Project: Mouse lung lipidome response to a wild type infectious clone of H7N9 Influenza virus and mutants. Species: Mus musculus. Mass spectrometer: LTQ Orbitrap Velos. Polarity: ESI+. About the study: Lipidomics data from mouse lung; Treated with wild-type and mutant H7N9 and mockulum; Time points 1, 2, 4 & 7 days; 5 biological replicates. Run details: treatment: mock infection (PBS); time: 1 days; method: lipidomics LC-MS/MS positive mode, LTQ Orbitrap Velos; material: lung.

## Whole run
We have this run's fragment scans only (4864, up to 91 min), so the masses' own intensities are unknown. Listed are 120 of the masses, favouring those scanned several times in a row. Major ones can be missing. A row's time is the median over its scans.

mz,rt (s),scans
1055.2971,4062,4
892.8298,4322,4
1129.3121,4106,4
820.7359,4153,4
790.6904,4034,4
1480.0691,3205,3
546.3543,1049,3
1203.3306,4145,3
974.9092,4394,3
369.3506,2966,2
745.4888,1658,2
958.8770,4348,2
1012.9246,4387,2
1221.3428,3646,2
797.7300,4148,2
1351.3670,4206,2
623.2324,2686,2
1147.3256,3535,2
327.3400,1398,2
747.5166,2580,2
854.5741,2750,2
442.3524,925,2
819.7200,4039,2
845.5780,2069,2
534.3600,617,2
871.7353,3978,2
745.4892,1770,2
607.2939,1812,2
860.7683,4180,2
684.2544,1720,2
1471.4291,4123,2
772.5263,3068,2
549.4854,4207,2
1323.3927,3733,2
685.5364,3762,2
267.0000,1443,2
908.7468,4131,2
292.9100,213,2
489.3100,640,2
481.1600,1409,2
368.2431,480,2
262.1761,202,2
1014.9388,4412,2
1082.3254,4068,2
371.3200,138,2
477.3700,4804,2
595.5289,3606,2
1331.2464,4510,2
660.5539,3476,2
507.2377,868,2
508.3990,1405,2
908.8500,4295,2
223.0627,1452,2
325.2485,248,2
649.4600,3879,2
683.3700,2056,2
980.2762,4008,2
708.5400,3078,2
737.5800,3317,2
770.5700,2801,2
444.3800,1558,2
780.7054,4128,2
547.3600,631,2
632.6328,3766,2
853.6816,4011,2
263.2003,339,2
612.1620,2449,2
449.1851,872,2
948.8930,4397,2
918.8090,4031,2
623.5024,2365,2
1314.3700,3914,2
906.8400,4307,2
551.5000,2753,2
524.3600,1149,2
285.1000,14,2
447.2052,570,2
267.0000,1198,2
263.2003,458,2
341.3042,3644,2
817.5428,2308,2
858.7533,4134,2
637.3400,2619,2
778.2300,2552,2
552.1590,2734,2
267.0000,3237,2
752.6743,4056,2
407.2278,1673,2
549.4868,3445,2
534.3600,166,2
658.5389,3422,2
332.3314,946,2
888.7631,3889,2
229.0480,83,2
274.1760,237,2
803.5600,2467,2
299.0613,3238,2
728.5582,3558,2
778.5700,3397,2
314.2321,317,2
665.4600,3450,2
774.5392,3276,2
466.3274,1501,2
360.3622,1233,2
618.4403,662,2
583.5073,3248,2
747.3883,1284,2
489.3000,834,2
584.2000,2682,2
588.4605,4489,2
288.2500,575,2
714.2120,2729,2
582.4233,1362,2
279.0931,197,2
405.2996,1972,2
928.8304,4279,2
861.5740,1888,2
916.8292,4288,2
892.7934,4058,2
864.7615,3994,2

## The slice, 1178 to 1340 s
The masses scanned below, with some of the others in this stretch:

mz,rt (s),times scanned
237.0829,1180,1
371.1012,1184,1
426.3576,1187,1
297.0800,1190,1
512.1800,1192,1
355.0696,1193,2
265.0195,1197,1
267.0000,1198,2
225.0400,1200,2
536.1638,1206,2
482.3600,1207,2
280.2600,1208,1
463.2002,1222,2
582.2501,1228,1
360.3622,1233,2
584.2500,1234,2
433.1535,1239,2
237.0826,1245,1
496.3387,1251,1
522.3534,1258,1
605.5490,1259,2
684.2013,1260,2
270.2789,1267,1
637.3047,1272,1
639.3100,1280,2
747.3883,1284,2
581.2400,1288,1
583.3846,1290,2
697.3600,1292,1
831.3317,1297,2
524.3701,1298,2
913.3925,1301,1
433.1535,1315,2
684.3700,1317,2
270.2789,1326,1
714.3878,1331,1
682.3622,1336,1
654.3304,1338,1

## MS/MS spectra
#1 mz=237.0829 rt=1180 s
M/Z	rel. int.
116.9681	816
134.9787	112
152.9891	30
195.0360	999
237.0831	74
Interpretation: Reads as inorganic or metal-containing ion. Estimated probability 0.93.

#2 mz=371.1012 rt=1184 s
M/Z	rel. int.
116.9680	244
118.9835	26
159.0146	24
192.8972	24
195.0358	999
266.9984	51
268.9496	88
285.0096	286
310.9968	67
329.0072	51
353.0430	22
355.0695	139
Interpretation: Reads as siloxane background ion. A better scan would help confirm this. Estimated probability 0.93.

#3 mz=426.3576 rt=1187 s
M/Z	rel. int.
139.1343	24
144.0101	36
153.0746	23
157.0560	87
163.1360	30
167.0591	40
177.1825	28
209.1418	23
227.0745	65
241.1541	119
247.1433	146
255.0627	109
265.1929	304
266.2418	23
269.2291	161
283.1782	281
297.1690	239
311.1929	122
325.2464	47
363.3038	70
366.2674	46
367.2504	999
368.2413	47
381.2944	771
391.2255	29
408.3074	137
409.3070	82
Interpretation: Ion formula probably C25H48NO4+. A better scan would help confirm this. Much of the strong signal is not assigned to this ion.

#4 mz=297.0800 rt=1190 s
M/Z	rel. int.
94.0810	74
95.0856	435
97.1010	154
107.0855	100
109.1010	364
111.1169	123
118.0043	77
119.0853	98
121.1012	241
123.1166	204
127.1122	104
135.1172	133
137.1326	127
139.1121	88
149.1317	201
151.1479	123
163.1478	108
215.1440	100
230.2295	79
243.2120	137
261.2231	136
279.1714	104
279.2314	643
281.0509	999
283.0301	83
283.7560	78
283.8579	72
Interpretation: Small ions: 139.1121 C9H15O+, 135.1172 C10H15+, 127.1122 C8H15O+, 123.1166 C9H15+, 121.1012 C9H13+, 119.0853 C9H11+, 111.1169 C8H15+, 109.1010 C8H13+, 107.0855 C8H11+, 97.1010 C7H13+, 95.0856 C7H11+. Formula: undetermined. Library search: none.

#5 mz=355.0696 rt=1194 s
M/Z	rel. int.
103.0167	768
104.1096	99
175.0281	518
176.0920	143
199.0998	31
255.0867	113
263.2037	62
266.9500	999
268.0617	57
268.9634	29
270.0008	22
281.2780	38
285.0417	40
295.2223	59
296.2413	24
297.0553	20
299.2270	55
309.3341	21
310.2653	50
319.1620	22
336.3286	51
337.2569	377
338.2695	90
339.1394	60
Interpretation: Reads as siloxane background ion. A better scan would help confirm this. Estimated probability 0.93.

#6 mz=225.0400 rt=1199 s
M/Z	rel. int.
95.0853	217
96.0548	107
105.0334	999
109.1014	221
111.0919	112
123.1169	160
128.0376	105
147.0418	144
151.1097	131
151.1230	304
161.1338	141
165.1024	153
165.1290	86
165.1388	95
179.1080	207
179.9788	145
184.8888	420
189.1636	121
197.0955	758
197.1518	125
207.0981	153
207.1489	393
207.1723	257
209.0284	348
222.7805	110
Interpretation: Formula: undetermined. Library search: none.

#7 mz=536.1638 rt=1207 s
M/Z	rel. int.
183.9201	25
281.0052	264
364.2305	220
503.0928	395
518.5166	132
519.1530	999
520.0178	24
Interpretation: Reads as siloxane background ion. A better scan would help confirm this. Estimated probability 0.93.

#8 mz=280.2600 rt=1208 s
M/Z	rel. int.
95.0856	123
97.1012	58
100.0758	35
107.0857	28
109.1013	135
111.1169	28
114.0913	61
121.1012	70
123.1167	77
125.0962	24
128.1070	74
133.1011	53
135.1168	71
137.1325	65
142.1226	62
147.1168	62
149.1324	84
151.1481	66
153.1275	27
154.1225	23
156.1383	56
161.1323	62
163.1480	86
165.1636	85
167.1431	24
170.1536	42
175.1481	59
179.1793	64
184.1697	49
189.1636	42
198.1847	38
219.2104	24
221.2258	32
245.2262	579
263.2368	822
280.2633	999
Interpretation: Ion formula probably C18H34NO+. Estimated probability 0.76.
Assigned peaks:
  95.0856 C7H11+
  97.1012 C7H13+
  100.0758 C5H10NO+
  109.1013 C8H13+
  114.0913 C6H12NO+
  121.1012 C9H13+
  123.1167 C9H15+
  128.1070 C7H14NO+
  133.1011 C10H13+
  135.1168 C10H15+
  137.1325 C10H17+
  142.1226 C8H16NO+
  147.1168 C11H15+
  149.1324 C11H17+
  151.1481 C11H19+
  156.1383 C9H18NO+
  163.1480 C12H19+
  165.1636 C12H21+
  170.1536 C10H20NO+
  179.1793 C13H23+
  184.1697 C11H22NO+
  198.1847 C12H24NO+
  245.2262 C18H29+
  263.2368 C18H31O+
  280.2633 C18H34NO+ precursor

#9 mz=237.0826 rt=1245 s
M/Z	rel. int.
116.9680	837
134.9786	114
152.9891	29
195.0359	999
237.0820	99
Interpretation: Reads as inorganic or metal-containing ion. Estimated probability 0.93.

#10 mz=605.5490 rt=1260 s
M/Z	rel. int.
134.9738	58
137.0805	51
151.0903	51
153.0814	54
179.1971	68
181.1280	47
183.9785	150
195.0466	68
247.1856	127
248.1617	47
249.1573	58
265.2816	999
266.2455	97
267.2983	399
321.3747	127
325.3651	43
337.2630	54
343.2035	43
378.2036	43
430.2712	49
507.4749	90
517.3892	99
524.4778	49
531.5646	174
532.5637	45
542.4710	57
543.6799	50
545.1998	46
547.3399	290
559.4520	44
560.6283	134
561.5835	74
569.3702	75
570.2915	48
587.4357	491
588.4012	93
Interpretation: Ion formula C39H73O4+; adduct and structure open. A better scan would help confirm this.

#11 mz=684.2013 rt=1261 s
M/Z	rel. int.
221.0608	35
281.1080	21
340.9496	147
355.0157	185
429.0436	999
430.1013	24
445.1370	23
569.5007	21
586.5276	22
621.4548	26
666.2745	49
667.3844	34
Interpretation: Reads as siloxane background ion. A better scan would help confirm this. Estimated probability 0.93.

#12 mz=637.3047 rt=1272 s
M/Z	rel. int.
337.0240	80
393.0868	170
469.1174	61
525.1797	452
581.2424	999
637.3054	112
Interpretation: Neutral losses: C4H8 to 581.2424. Ranked ion formulas (unconfirmed): C29H49O15+ 0.87. The first would be C29H48O15 as [M+H]+. Under C29H49O15+: fragment formulas: 581.2424 C25H41O15+, 525.1797 C21H33O15+, 469.1174 C17H25O15+, 393.0868 C11H21O15+. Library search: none.

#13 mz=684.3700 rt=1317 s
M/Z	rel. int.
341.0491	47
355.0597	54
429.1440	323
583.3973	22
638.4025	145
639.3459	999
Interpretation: Reads as siloxane background ion. A better scan would help confirm this. Estimated probability 0.93.

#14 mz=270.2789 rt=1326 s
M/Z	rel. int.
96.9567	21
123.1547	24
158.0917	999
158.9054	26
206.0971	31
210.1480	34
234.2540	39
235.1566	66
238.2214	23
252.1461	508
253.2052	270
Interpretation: Ion formula probably C17H36NO+. Much of the strong signal is not assigned to this ion.

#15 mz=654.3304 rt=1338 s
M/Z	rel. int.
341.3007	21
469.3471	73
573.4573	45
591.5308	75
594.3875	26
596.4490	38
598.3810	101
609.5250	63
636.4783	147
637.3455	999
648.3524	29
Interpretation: Ion formula probably C33H54NO8P2+. This ion alone may not settle the call. Much of the strong signal is not assigned to this ion.

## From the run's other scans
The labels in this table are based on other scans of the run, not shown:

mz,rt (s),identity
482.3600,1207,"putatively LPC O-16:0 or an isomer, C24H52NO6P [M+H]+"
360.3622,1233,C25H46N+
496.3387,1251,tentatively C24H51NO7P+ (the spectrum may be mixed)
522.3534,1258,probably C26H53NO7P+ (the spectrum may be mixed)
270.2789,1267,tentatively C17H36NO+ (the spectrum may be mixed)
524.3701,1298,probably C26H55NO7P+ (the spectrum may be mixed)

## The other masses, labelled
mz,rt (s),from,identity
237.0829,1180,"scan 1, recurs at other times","probably an inorganic or metal-containing ion (perhaps background, or a peak's tail)"
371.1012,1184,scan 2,probably a siloxane background ion
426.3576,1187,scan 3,tentatively C25H48NO4+ (the spectrum may be mixed)
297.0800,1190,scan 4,not assigned
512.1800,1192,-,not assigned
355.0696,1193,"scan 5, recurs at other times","probably a siloxane background ion (perhaps background, or a peak's tail)"
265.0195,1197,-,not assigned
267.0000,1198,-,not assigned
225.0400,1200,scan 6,not assigned
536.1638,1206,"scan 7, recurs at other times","probably a siloxane background ion (perhaps background, or a peak's tail)"
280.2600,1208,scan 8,tentatively C18H34NO+
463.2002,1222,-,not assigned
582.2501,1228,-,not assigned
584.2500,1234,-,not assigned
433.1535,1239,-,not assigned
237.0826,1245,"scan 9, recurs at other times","probably an inorganic or metal-containing ion (perhaps background, or a peak's tail)"
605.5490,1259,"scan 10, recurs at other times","probably C39H73O4+ (perhaps background, or a peak's tail)"
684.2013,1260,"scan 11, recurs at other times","probably a siloxane background ion (perhaps background, or a peak's tail)"
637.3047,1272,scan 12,not assigned
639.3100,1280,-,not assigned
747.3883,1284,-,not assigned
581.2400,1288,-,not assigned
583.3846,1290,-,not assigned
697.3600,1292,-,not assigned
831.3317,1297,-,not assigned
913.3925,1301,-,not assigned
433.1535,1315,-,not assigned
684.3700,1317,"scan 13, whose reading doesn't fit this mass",not assigned
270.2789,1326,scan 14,tentatively C17H36NO+ (the spectrum may be mixed)
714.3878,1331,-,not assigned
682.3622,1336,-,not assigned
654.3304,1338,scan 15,tentatively C33H54NO8P2+ (the spectrum may be mixed)